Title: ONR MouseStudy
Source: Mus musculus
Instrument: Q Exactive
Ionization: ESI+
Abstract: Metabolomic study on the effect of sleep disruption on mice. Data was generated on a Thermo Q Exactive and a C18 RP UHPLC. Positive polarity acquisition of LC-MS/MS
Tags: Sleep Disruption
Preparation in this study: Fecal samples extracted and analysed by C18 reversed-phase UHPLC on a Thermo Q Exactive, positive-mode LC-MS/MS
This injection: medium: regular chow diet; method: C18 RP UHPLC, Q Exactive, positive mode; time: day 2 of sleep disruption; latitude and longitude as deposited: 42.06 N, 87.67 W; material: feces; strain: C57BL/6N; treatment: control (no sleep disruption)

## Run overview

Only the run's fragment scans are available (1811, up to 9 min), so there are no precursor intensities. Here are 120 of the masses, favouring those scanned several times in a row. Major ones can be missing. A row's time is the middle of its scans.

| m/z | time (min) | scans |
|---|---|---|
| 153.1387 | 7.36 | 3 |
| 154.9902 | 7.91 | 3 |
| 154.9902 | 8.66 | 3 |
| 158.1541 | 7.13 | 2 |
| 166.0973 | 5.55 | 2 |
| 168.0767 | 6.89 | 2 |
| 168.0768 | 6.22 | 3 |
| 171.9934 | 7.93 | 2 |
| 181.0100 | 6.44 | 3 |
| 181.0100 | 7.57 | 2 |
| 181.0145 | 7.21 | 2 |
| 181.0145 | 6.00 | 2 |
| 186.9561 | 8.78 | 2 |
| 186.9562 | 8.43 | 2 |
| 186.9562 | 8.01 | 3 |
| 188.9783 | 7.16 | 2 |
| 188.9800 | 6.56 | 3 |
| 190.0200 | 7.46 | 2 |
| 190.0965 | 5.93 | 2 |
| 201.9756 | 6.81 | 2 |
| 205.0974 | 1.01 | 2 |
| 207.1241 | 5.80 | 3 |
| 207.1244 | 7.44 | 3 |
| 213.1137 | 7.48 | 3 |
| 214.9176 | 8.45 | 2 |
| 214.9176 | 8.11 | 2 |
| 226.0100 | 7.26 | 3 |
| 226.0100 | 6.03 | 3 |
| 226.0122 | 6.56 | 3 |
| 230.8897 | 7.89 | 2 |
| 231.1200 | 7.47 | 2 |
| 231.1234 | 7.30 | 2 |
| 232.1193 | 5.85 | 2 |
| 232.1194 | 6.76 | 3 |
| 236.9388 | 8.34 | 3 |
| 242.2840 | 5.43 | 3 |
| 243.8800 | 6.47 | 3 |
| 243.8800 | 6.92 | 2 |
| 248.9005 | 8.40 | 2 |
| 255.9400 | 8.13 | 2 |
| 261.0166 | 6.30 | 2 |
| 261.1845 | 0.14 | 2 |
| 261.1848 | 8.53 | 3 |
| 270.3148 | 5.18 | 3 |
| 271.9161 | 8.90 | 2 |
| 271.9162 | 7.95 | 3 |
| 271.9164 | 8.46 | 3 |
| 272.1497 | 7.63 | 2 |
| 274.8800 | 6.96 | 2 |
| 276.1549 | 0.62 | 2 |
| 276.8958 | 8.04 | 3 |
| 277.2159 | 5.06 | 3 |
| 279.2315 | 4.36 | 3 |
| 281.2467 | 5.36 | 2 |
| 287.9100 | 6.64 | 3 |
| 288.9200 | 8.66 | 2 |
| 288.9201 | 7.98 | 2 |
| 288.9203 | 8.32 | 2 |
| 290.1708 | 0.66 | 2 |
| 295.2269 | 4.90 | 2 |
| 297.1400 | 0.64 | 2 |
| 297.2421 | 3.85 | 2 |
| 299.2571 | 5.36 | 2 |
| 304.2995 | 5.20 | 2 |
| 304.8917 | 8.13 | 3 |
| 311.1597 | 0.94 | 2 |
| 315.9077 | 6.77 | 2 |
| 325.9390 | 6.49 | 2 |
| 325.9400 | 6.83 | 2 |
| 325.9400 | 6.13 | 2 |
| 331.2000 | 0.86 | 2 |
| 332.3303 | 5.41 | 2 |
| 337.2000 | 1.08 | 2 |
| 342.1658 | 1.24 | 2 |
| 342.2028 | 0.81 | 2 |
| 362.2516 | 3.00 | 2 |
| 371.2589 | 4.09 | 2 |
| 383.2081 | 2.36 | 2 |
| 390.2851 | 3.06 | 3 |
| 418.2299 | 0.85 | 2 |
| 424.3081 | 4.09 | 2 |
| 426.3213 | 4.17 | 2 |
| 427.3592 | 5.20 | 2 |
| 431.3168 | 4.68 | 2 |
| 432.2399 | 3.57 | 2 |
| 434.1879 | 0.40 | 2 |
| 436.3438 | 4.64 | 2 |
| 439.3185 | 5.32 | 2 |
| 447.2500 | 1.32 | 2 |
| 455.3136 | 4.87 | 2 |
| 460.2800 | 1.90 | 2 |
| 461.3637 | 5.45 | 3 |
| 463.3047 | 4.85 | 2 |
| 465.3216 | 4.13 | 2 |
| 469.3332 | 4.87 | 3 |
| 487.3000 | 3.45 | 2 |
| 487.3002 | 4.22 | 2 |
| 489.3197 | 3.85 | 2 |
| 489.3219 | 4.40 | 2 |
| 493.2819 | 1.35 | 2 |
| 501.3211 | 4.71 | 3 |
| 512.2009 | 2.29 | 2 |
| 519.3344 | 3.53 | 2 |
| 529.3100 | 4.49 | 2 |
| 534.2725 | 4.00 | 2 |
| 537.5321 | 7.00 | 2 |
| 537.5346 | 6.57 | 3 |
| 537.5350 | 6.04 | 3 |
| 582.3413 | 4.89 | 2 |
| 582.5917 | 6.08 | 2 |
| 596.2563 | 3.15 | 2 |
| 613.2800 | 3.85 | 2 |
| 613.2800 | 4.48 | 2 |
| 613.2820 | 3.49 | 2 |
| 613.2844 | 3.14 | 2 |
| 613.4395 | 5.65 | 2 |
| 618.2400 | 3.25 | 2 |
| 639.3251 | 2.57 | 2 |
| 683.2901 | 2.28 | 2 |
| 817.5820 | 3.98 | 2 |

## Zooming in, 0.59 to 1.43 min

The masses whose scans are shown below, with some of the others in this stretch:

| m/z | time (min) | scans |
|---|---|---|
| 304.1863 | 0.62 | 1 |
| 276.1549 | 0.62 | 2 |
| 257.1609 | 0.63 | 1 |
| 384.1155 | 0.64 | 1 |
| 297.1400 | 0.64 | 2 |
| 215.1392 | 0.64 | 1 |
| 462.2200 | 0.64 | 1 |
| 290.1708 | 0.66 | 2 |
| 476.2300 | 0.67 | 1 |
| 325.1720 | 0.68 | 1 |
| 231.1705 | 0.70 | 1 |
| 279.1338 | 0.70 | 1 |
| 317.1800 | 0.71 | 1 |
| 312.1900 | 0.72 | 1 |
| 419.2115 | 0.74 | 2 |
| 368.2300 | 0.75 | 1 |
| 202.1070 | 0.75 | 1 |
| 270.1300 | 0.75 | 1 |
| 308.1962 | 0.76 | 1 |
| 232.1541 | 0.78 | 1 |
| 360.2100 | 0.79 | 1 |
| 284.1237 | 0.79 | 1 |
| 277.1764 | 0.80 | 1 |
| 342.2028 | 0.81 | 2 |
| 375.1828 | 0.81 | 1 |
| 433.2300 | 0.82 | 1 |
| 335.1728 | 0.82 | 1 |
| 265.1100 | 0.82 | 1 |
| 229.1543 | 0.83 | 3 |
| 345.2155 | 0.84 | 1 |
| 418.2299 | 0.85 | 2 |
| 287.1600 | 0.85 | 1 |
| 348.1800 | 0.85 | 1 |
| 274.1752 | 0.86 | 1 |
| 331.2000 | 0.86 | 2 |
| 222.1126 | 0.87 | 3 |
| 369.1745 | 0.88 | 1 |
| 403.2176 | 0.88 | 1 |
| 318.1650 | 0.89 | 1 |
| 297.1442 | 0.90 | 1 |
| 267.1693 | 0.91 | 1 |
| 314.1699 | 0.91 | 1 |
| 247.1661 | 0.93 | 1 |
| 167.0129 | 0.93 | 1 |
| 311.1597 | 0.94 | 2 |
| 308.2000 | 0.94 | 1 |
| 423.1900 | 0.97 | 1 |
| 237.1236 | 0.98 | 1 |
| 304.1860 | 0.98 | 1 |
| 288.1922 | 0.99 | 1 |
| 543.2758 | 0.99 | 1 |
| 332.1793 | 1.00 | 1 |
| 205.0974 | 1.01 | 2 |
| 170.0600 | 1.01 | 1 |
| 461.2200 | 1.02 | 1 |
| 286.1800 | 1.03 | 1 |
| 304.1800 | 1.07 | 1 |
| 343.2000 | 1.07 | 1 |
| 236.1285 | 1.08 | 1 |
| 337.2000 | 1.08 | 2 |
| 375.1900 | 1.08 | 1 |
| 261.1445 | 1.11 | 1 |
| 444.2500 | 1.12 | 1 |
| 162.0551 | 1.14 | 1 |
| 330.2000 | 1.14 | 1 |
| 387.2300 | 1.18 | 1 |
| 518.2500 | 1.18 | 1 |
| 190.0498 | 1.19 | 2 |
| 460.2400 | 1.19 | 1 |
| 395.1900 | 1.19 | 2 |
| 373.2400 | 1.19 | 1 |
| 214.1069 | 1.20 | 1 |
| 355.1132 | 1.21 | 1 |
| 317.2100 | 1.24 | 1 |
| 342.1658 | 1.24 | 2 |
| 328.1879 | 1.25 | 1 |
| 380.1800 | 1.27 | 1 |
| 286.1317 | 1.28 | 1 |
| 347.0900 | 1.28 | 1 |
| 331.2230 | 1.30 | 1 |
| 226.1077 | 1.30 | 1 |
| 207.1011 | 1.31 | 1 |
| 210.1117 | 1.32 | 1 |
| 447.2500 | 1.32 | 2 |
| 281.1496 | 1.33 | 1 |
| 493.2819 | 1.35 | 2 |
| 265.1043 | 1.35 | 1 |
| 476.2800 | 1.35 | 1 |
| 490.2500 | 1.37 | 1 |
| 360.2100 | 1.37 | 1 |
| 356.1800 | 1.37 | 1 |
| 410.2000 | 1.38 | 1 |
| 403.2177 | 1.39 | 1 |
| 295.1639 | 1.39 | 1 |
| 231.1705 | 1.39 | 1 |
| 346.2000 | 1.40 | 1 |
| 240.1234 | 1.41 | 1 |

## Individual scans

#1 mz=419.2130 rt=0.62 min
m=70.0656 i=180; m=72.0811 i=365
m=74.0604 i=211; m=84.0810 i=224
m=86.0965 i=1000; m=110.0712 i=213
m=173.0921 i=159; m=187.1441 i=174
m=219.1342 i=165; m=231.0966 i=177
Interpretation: Ion C17H31N4O8+, likely [M+H]+ of C17H30N4O8; structure open.

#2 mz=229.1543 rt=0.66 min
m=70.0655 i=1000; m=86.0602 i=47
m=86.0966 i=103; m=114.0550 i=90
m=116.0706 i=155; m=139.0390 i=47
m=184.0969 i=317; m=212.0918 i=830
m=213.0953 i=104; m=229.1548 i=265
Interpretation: Assigned product ions: 184.0969 C9H14NO3+, 116.0706 C5H10NO2+, 114.0550 C5H8NO2+, 86.0966 C5H12N+, 86.0602 C4H8NO+, 70.0655 C4H8N+. Ion C11H21N2O3+, likely [M+H]+ of C11H20N2O3; structure open.
Structure candidates for C11H20N2O3 [M+H]+, most likely first: 1-(6-aminohexanoyl)pyrrolidine-2-carboxylic acid, NCCCCCC(=O)N1CCCC1C(=O)O (in silico) (0.10); something else (0.90)

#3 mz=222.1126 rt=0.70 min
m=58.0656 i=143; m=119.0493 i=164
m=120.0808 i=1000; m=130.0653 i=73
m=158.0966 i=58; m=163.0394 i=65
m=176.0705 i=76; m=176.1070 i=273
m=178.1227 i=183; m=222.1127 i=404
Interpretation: Assigned product ions: 178.1227 C11H16NO+, 176.1070 C11H14NO+, 120.0808 C8H10N+. Composition C12H16NO3+; not identified further.

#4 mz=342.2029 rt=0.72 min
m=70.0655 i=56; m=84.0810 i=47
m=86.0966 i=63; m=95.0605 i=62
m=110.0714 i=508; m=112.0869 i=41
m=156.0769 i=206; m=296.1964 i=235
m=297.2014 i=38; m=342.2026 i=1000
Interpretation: Assigned ions: 296.1964 C15H26N3O3+, 156.0769 C6H10N3O2+, 110.0714 C5H8N3+. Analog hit: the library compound | CCCCCCCCC(=O)NC(Cc1c[nH]cn1)C(=O)O | [M+H]+ | delta +46.0055 | +CH2O2. Likely C16H27N3O5, observed as [M+H]+. The link is tentative.

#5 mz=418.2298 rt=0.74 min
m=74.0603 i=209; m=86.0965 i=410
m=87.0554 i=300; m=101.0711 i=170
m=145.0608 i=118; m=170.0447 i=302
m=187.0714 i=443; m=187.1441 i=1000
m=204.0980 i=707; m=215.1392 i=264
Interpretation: Assigned ions: 204.0980 C7H14N3O4+, 187.1441 C9H19N2O2+, 187.0714 C7H11N2O4+, 170.0447 C7H8NO4+, 87.0554 C3H7N2O+, 86.0965 C5H12N+. Ion C17H32N5O7+, likely [M+H]+ of C17H31N5O7; structure open.
Structure candidates for C17H31N5O7 [M+H]+, most likely first: CC(C)CC(NC(=O)C(N)C(C)O)C(=O)NC(CC(N)=O)C(=O)NC(C)C(=O)O (in silico) (0.10); CCC(C)C(NC(=O)C(N)C(C)O)C(=O)NC(CC(N)=O)C(=O)NC(C)C(=O)O (in silico) (0.04); something else (0.86)

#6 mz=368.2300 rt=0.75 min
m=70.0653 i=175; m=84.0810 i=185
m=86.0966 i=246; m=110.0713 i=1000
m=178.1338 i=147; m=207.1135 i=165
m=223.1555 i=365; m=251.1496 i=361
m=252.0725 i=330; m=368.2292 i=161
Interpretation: Fragment formulas: 223.1555 C11H19N4O+, 110.0713 C5H8N3+. Ion C17H30N5O4+, likely [M+H]+ of C17H29N5O4; structure open.
Structure candidates for C17H29N5O4 [M+H]+, most likely first: CCC(C)C(NC(=O)C(N)Cc1cnc[nH]1)C(=O)NC(C(=O)O)C(C)C (0.08); CC(C)CC(NC(=O)C(N)Cc1cnc[nH]1)C(=O)NC(C(=O)O)C(C)C (0.05); something else (0.87)

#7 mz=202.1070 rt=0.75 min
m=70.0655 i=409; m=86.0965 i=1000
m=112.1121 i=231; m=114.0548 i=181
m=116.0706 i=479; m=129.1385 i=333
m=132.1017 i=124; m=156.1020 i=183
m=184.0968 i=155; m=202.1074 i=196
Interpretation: Fragment formulas: 156.1020 C8H14NO2+, 116.0706 C5H10NO2+, 114.0548 C5H8NO2+, 112.1121 C7H14N+, 86.0965 C5H12N+, 70.0655 C4H8N+. Composition C9H16NO4+; not identified further.

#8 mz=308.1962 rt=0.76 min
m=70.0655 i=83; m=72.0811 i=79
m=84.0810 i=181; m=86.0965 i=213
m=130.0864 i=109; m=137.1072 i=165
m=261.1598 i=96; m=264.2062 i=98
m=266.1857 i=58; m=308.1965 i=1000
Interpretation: Peaks explained: 137.1072 C8H13N2+, 86.0965 C5H12N+, 84.0810 C5H10N+. Ion C16H26N3O3+, likely [M+H]+ of C16H25N3O3; structure open.

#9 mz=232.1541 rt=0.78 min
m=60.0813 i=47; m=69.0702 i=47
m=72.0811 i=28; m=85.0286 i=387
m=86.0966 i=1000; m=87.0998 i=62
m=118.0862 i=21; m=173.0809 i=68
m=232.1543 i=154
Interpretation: Fragments: 173.0809 C8H13O4+, 86.0966 C5H12N+, 85.0286 C4H5O2+, 60.0813 C3H10N+. Composition C11H22NO4+; not identified further. Class: Fatty Acyls.

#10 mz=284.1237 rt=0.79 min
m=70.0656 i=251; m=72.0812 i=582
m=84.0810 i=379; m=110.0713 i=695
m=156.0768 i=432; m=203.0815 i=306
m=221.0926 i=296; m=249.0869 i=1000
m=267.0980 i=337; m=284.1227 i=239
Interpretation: Fragment formulas: 249.0869 C12H13N2O4+, 156.0768 C6H10N3O2+, 110.0713 C5H8N3+, 72.0812 C4H10N+. Ion C12H18N3O5+, likely [M+H]+ of C12H17N3O5; structure open.
Structure candidates for C12H17N3O5 [M+H]+, most likely first: O=C(O)CCCCC(=O)NC(Cc1cnc[nH]1)C(=O)O (in silico) (0.14); CC(CCC(=O)NC(Cc1cnc[nH]1)C(=O)O)C(=O)O (0.07); CC(CC(=O)O)CC(=O)NC(Cc1cnc[nH]1)C(=O)O (0.06); something else (0.73)

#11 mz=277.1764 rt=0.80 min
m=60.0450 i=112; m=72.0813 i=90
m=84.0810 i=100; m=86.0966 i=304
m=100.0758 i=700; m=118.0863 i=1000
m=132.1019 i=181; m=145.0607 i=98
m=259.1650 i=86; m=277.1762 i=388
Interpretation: Peaks explained: 132.1019 C6H14NO2+, 118.0863 C5H12NO2+, 100.0758 C5H10NO+, 86.0966 C5H12N+, 84.0810 C5H10N+, 60.0450 C2H6NO+. Ion C12H25N2O5+, likely [M+H]+ of C12H24N2O5; structure open.

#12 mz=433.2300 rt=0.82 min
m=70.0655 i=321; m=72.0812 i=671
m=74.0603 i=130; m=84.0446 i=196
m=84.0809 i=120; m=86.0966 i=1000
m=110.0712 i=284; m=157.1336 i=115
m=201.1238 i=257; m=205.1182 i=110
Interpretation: Fragment formulas: 110.0712 C5H8N3+, 86.0966 C5H12N+, 72.0812 C4H10N+, 70.0655 C4H8N+. Ion C18H33N4O8+, likely [M+H]+ of C18H32N4O8; structure open.

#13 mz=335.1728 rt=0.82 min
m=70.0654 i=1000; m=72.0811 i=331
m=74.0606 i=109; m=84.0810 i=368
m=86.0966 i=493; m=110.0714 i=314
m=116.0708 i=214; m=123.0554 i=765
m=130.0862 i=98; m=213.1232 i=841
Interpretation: Fragments: 213.1232 C10H17N2O3+, 123.0554 C6H7N2O+, 86.0966 C5H12N+, 70.0654 C4H8N+. Ion C16H23N4O4+, likely [M+H]+ of C16H22N4O4; structure open.
Structure candidates for C16H22N4O4 [M+H]+, most likely first: O=C(O)C1CCCN1C(=O)C1CCCN1C(=O)CCc1cnc[nH]1 (in silico) (0.22); something else (0.78)

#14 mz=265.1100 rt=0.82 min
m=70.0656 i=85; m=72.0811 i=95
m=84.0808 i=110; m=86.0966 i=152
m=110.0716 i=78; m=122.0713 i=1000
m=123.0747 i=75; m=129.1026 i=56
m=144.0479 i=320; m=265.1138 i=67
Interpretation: Assigned ions: 144.0479 C6H10NOS+, 122.0713 C6H8N3+, 86.0966 C5H12N+, 84.0808 C5H10N+, 72.0811 C4H10N+, 70.0656 C4H8N+. Composition C12H17N4OS+; not identified further.

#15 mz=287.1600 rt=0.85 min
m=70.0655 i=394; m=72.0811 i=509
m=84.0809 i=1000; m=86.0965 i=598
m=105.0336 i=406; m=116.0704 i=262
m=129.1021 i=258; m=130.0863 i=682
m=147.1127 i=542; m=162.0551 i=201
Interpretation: Assigned ions: 130.0863 C6H12NO2+, 86.0965 C5H12N+, 84.0809 C5H10N+. Ion C13H23N2O5+, likely [M+H]+ of C13H22N2O5; structure open.

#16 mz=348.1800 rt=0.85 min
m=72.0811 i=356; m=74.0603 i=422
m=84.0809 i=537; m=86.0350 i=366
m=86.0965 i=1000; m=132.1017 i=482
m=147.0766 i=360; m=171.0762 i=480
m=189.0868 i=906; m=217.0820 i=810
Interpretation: Fragments with one fitting formula: 171.0762 C7H11N2O3+, 86.0965 C5H12N+, 84.0809 C5H10N+, 74.0603 C3H8NO+, 72.0811 C4H10N+.

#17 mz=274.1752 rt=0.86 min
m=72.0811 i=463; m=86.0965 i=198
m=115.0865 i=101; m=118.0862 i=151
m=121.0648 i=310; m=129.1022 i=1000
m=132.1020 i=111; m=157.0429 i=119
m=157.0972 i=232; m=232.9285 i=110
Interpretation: Assigned ions: 157.0972 C7H13N2O2+, 129.1022 C6H13N2O+, 121.0648 C8H9O+, 72.0811 C4H10N+. Ion C12H24N3O4+, likely [M+H]+ of C12H23N3O4; structure open.
Structure candidates for C12H23N3O4 [M+H]+, most likely first: Gly-Val-Val, CC(C)C(NC(=O)C(NC(=O)CN)C(C)C)C(=O)O (0.24); something else (0.76)

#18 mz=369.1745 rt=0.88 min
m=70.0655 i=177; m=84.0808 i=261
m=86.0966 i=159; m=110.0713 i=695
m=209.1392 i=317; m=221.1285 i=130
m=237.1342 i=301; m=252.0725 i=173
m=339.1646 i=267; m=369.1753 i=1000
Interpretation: Tentative composition C16H25N4O6+. Another ion of the same compound would help confirm this.

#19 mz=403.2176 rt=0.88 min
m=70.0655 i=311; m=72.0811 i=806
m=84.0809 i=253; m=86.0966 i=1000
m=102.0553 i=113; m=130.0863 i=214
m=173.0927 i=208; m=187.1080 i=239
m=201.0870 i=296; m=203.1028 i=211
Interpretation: Fragments: 86.0966 C5H12N+, 72.0811 C4H10N+. Ion C17H31N4O7+, likely [M+H]+ of C17H30N4O7; structure open.

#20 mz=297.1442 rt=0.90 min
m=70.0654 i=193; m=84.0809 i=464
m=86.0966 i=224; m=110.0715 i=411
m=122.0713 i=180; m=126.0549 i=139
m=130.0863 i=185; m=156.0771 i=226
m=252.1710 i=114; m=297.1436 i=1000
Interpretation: Fragments: 86.0966 C5H12N+, 84.0809 C5H10N+, 70.0654 C4H8N+. Composition C14H21N2O5+; not identified further.

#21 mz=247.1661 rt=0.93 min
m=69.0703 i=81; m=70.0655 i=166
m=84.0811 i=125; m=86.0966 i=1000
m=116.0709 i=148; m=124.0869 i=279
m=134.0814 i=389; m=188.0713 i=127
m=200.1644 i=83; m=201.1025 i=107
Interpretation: Peaks explained: 134.0814 C5H12NO3+, 116.0709 C5H10NO2+, 86.0966 C5H12N+, 84.0811 C5H10N+, 70.0655 C4H8N+, 69.0703 C5H9+. Ion C11H23N2O4+, likely [M+H]+ of C11H22N2O4; structure open.

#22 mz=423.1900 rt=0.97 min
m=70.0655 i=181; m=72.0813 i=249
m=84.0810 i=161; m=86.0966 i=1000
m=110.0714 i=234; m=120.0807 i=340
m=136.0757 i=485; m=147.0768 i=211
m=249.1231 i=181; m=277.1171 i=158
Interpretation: Ion C19H27N4O7+, likely [M+H]+ of C19H26N4O7; structure open.
Structure candidates for C19H26N4O7 [M+H]+, most likely first: Phe-Glu-Gln, NC(=O)CCC(NC(=O)C(CCC(=O)O)NC(=O)C(N)Cc1ccccc1)C(=O)O (0.15); Phe-Gln-Glu, NC(=O)CCC(NC(=O)C(N)Cc1ccccc1)C(=O)NC(CCC(=O)O)C(=O)O (0.04); something else (0.81)

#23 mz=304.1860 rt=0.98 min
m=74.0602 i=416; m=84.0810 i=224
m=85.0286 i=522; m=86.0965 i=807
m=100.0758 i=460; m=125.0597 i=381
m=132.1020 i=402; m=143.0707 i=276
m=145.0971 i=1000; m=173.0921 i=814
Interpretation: Assigned product ions: 173.0921 C7H13N2O3+, 145.0971 C6H13N2O2+, 86.0965 C5H12N+. Ion C13H26N3O5+, likely [M+H]+ of C13H25N3O5; structure open.
Structure candidates for C13H25N3O5 [M+H]+, most likely first: Ala-Thr-Leu, CC(C)CC(NC(=O)C(NC(=O)C(C)N)C(C)O)C(=O)O (0.08); Ala-Thr-Ile, CCC(C)C(NC(=O)C(NC(=O)C(C)N)C(C)O)C(=O)O (0.05); something else (0.87)

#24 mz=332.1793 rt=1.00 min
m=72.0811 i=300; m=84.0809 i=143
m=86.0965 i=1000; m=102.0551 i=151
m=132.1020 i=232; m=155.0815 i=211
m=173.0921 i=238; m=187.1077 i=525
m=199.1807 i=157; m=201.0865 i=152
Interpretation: Assigned product ions: 187.1077 C8H15N2O3+, 173.0921 C7H13N2O3+, 155.0815 C7H11N2O2+, 132.1020 C6H14NO2+, 86.0965 C5H12N+, 72.0811 C4H10N+. Ion C14H26N3O6+, likely [M+H]+ of C14H25N3O6; structure open.
Structure candidates for C14H25N3O6 [M+H]+, most likely first: Asp-Val-Val, CC(C)C(NC(=O)C(NC(=O)C(N)CC(=O)O)C(C)C)C(=O)O (0.14); something else (0.86)

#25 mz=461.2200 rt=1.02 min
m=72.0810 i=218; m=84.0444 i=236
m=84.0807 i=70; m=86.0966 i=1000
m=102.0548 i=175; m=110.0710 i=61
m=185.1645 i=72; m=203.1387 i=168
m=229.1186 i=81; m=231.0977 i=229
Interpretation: Fragment formulas: 231.0977 C9H15N2O5+, 203.1387 C9H19N2O3+, 102.0548 C4H8NO2+, 86.0966 C5H12N+, 84.0444 C4H6NO+, 72.0810 C4H10N+. Ion C19H33N4O9+, likely [M+H]+ of C19H32N4O9; structure open.

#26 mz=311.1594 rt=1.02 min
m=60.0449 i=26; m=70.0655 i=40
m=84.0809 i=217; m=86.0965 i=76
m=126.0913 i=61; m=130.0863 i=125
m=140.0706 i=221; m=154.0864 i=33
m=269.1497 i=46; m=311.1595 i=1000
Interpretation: Assigned product ions: 140.0706 C7H10NO2+, 130.0863 C6H12NO2+, 84.0809 C5H10N+. Ion C15H23N2O5+, likely [M+H]+ of C15H22N2O5; structure open.
Structure candidates for C15H22N2O5 [M+H]+, most likely first: COc1cn(CCCCC(NC(C)=O)C(=O)O)c(C)cc1=O (in silico) (0.07); CCc1c(O)c(=O)ccn1CCCCC(NC(C)=O)C(=O)O (in silico) (0.03); something else (0.90)

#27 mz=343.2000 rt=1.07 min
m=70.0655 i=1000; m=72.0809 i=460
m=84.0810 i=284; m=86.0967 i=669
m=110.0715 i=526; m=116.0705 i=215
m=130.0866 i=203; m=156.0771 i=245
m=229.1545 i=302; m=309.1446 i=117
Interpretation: Fragment formulas: 229.1545 C11H21N2O3+, 110.0715 C5H8N3+, 86.0967 C5H12N+, 84.0810 C5H10N+, 72.0809 C4H10N+, 70.0655 C4H8N+. Ion C15H27N4O5+, likely [M+H]+ of C15H26N4O5; structure open.

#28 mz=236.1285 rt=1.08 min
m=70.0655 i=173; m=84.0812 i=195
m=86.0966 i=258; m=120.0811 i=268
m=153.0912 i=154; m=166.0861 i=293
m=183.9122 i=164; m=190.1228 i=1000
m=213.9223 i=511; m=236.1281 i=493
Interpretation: Assigned ions: 190.1228 C12H16NO+, 166.0861 C9H12NO2+, 120.0811 C8H10N+, 86.0966 C5H12N+, 84.0812 C5H10N+, 70.0655 C4H8N+. Ion C13H18NO3+, likely [M+H]+ of C13H17NO3; structure open.
Structure candidates for C13H17NO3 [M+H]+, most likely first: 2-(2-methylpropanoylamino)-3-phenylpropanoic acid, CC(C)C(=O)NC(Cc1ccccc1)C(=O)O (0.08); CC(=O)C(C)NC(Cc1ccccc1)C(=O)O (in silico) (0.06); Phe-C4:0, CCCC(=O)NC(Cc1ccccc1)C(=O)O (0.05); something else (0.81)

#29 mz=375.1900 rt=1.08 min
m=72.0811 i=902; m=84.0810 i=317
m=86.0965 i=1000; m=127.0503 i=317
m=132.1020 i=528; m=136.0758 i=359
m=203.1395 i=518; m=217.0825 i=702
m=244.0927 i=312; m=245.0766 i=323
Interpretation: Assigned product ions: 217.0825 C8H13N2O5+, 86.0965 C5H12N+, 72.0811 C4H10N+. Ion C15H27N4O7+, likely [M+H]+ of C15H26N4O7; structure open.

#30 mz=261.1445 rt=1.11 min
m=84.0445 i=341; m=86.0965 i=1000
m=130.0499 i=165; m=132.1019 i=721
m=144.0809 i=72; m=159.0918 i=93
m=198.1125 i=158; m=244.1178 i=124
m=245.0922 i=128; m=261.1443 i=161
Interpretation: Assigned product ions: 132.1019 C6H14NO2+, 130.0499 C5H8NO3+, 86.0965 C5H12N+, 84.0445 C4H6NO+. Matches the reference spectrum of gamma-Glutamylleucine. Formula C11H20N2O5, ion [M+H]+, structure CC(C)CC(N=C(O)CCC(N)C(=O)O)C(=O)O. Isomers are not excluded.

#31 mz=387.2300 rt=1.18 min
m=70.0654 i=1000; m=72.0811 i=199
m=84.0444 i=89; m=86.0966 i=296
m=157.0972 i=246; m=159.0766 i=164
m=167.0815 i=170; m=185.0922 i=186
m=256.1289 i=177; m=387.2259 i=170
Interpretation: Tentative formulas, best first: C19H35N2O4S+ 0.13. Fragments with one fitting formula: 86.0966 C5H12N+, 84.0444 C4H6NO+, 72.0811 C4H10N+, 70.0654 C4H8N+.

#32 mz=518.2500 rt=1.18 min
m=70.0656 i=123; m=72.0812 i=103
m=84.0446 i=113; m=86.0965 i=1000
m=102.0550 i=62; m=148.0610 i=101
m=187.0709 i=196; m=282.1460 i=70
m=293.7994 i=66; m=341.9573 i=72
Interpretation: Fragments with one fitting formula: 102.0550 C4H8NO2+, 86.0965 C5H12N+, 84.0446 C4H6NO+, 72.0812 C4H10N+, 70.0656 C4H8N+.

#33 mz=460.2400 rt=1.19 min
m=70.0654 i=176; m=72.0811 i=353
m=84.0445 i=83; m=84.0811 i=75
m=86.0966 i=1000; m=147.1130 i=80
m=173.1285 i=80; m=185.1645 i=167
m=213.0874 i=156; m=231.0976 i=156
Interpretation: Fragments: 231.0976 C9H15N2O5+, 213.0874 C9H13N2O4+, 185.1645 C10H21N2O+, 86.0966 C5H12N+, 72.0811 C4H10N+, 70.0654 C4H8N+. Ion C19H34N5O8+, likely [M+H]+ of C19H33N5O8; structure open.

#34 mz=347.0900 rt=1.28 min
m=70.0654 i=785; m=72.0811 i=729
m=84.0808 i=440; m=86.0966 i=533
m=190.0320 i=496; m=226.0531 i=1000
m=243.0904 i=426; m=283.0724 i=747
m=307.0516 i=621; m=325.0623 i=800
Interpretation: Fragments with one fitting formula: 86.0966 C5H12N+, 84.0808 C5H10N+, 72.0811 C4H10N+, 70.0654 C4H8N+.

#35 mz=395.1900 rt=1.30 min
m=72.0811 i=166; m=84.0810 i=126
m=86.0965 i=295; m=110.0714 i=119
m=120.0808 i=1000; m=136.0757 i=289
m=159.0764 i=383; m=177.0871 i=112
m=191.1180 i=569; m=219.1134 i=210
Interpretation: Ion C18H27N4O6+, likely [M+H]+ of C18H26N4O6; structure open. This scan alone may not settle the call.
Structure candidates for C18H26N4O6 [M+H]+, most likely first: Val-Asn-Tyr, CC(C)C(N)C(=O)NC(CC(N)=O)C(=O)NC(Cc1ccc(O)cc1)C(=O)O (0.20); something else (0.80)

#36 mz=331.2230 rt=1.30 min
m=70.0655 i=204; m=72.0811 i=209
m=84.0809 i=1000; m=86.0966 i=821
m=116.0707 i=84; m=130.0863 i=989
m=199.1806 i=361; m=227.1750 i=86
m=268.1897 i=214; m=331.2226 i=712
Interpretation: Assigned product ions: 199.1806 C11H23N2O+, 130.0863 C6H12NO2+, 86.0966 C5H12N+, 84.0809 C5H10N+. Ion C16H31N2O5+, likely [M+H]+ of C16H30N2O5; structure open.
Structure candidates for C16H30N2O5 [M+H]+, most likely first: NC(CCCCNC(=O)CCCCCCCCC(=O)O)C(=O)O (in silico) (0.12); NCCCCC(NC(=O)CCCCCCCCC(=O)O)C(=O)O (in silico) (0.07); something else (0.81)

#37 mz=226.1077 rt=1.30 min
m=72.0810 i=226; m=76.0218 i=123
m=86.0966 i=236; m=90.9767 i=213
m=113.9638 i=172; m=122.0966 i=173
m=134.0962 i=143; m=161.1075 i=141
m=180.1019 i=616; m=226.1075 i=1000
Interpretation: Peaks explained: 180.1019 C10H14NO2+, 122.0966 C8H12N+, 86.0966 C5H12N+, 72.0810 C4H10N+. Ion C11H16NO4+, likely [M+H]+ of C11H15NO4; structure open.

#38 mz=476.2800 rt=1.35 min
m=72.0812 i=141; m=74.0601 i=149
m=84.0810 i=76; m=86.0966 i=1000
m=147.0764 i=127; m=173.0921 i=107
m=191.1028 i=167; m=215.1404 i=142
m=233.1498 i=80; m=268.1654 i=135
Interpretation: Fragments with one fitting formula: 86.0966 C5H12N+, 84.0810 C5H10N+, 74.0601 C3H8NO+, 72.0812 C4H10N+.

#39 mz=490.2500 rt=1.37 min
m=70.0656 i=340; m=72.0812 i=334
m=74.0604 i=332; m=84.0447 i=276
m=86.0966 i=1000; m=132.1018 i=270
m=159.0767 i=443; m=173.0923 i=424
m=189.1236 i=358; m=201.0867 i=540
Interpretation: Fragments: 201.0867 C8H13N2O4+, 173.0923 C7H13N2O3+, 159.0767 C6H11N2O3+, 86.0966 C5H12N+. Tentative composition C20H36N5O9+.

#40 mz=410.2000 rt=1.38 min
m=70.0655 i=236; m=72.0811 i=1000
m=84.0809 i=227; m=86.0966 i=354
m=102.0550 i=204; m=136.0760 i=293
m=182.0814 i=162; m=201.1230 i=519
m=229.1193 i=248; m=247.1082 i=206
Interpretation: Mass differences fit C12H20O10 to 86.0966. Fragments with one fitting formula: 102.0550 C4H8NO2+, 86.0966 C5H12N+, 84.0809 C5H10N+, 72.0811 C4H10N+, 70.0655 C4H8N+.

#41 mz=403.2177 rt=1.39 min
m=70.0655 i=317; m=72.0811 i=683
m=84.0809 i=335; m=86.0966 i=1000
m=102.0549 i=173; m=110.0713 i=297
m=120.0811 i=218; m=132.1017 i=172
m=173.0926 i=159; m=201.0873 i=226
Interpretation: Assigned ions: 86.0966 C5H12N+, 84.0809 C5H10N+, 72.0811 C4H10N+. Ion C17H31N4O7+, likely [M+H]+ of C17H30N4O7; structure open.

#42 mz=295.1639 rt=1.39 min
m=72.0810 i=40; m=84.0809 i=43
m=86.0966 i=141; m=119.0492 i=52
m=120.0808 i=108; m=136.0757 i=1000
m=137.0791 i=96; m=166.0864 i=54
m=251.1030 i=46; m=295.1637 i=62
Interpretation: Characteristic ions: 136.0757 tyrosine immonium, 86.0966 leucine/isoleucine immonium. [M+H]+, C15H22N2O4, c1cc(O)ccc1CC(N)C(=O)NC(CC(C)C)C(=O)O, H-Tyr-Leu-OH [level 2] A positional isomer or stereoisomer could give the same spectrum.

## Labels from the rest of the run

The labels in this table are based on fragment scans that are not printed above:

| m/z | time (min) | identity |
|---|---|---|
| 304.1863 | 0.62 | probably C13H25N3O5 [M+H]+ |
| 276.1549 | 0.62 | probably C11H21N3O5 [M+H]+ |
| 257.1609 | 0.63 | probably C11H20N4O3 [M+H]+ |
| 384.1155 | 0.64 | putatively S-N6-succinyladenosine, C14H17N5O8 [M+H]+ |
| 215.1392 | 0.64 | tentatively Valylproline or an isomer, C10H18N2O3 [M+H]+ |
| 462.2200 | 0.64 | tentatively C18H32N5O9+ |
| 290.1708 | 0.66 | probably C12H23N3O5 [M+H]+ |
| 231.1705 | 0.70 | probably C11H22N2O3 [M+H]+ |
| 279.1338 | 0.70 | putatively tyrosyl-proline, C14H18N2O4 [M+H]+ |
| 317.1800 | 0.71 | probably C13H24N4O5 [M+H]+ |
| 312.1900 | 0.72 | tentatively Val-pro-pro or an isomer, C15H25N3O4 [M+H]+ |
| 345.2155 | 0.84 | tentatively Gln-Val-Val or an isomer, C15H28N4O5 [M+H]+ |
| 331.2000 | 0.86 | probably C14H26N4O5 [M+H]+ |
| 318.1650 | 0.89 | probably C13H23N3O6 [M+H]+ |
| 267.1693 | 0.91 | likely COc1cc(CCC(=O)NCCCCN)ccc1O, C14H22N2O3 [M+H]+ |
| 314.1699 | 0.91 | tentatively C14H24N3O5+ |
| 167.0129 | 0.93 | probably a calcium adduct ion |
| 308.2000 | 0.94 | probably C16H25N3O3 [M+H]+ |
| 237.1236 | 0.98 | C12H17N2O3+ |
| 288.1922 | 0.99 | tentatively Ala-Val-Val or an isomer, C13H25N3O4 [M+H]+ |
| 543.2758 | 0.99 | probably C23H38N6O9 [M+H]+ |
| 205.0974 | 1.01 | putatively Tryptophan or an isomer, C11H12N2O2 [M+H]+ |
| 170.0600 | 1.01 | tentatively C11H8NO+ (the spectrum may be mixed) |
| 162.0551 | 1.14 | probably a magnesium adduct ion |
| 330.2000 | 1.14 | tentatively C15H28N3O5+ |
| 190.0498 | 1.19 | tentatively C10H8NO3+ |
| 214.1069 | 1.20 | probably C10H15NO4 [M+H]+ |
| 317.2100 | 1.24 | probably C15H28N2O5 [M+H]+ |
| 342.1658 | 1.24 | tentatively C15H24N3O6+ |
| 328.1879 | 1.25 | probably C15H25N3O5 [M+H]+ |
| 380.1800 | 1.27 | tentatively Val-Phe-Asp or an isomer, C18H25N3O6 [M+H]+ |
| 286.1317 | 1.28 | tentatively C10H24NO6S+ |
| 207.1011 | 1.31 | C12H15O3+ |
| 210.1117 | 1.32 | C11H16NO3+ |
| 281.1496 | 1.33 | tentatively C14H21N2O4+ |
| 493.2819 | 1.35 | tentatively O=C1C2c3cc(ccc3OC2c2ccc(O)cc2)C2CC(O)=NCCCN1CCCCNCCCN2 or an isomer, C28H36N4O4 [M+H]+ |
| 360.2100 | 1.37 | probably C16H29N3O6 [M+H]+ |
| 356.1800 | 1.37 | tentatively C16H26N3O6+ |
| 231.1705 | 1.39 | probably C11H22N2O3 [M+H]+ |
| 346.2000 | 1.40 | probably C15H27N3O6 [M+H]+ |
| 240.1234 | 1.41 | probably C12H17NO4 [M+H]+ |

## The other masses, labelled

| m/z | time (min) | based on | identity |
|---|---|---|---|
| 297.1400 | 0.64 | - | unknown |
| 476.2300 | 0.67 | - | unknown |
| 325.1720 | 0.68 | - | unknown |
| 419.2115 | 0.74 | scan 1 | probably C17H30N4O8 [M+H]+ |
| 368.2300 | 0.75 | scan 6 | probably C17H29N5O4 [M+H]+ |
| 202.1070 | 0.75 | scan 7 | C9H16NO4+ |
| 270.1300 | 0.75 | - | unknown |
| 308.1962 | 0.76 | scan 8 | probably C16H25N3O3 [M+H]+ |
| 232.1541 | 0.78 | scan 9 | C11H22NO4+ |
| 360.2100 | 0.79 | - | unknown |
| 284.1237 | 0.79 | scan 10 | probably C12H17N3O5 [M+H]+ |
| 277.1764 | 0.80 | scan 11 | probably C12H24N2O5 [M+H]+ |
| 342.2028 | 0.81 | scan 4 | probably C16H27N3O5 [M+H]+ |
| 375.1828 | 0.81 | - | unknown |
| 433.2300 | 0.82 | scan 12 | probably C18H32N4O8 [M+H]+ |
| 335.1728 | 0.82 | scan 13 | probably C16H22N4O4 [M+H]+ |
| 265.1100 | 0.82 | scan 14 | C12H17N4OS+ |
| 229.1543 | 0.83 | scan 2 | probably C11H20N2O3 [M+H]+ |
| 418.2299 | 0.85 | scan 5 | probably C17H31N5O7 [M+H]+ |
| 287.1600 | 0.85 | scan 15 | probably C13H22N2O5 [M+H]+ |
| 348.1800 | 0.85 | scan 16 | unknown |
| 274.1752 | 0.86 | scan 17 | probably C12H23N3O4 [M+H]+ |
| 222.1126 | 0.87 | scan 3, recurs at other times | C12H16NO3+ (perhaps background, or a peak's tail) |
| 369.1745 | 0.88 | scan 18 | tentatively C16H25N4O6+ |
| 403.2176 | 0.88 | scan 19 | probably C17H30N4O7 [M+H]+ |
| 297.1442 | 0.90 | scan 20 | C14H21N2O5+ |
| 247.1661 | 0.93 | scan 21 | probably C11H22N2O4 [M+H]+ |
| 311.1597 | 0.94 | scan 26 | probably C15H22N2O5 [M+H]+ |
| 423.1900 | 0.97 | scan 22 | probably C19H26N4O7 [M+H]+ |
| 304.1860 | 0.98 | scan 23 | probably C13H25N3O5 [M+H]+ |
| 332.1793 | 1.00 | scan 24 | probably C14H25N3O6 [M+H]+ |
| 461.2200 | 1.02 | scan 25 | probably C19H32N4O9 [M+H]+ |
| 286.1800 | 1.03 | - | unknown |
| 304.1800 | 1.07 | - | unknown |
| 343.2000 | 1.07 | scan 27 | probably C15H26N4O5 [M+H]+ |
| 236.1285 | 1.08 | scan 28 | probably C13H17NO3 [M+H]+ |
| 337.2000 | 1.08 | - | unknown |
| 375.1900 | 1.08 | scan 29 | probably C15H26N4O7 [M+H]+ |
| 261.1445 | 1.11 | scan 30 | putatively gamma-Glutamylleucine or an isomer, C11H20N2O5 [M+H]+ |
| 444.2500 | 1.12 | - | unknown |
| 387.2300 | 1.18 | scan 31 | unknown |
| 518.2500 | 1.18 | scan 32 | unknown |
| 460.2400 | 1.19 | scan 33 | probably C19H33N5O8 [M+H]+ |
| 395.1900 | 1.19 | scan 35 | probably C18H26N4O6 [M+H]+ |
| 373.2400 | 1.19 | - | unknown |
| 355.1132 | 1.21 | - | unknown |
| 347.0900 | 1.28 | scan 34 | unknown |
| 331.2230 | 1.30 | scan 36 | probably C16H30N2O5 [M+H]+ |
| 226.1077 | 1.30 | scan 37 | probably C11H15NO4 [M+H]+ |
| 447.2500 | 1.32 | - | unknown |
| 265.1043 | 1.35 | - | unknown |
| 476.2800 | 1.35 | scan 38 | unknown |
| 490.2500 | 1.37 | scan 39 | tentatively C20H36N5O9+ |
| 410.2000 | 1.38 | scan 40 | unknown |
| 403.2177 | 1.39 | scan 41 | probably C17H30N4O7 [M+H]+ |
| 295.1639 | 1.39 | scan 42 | putatively H-Tyr-Leu-OH or an isomer, C15H22N2O4 [M+H]+ |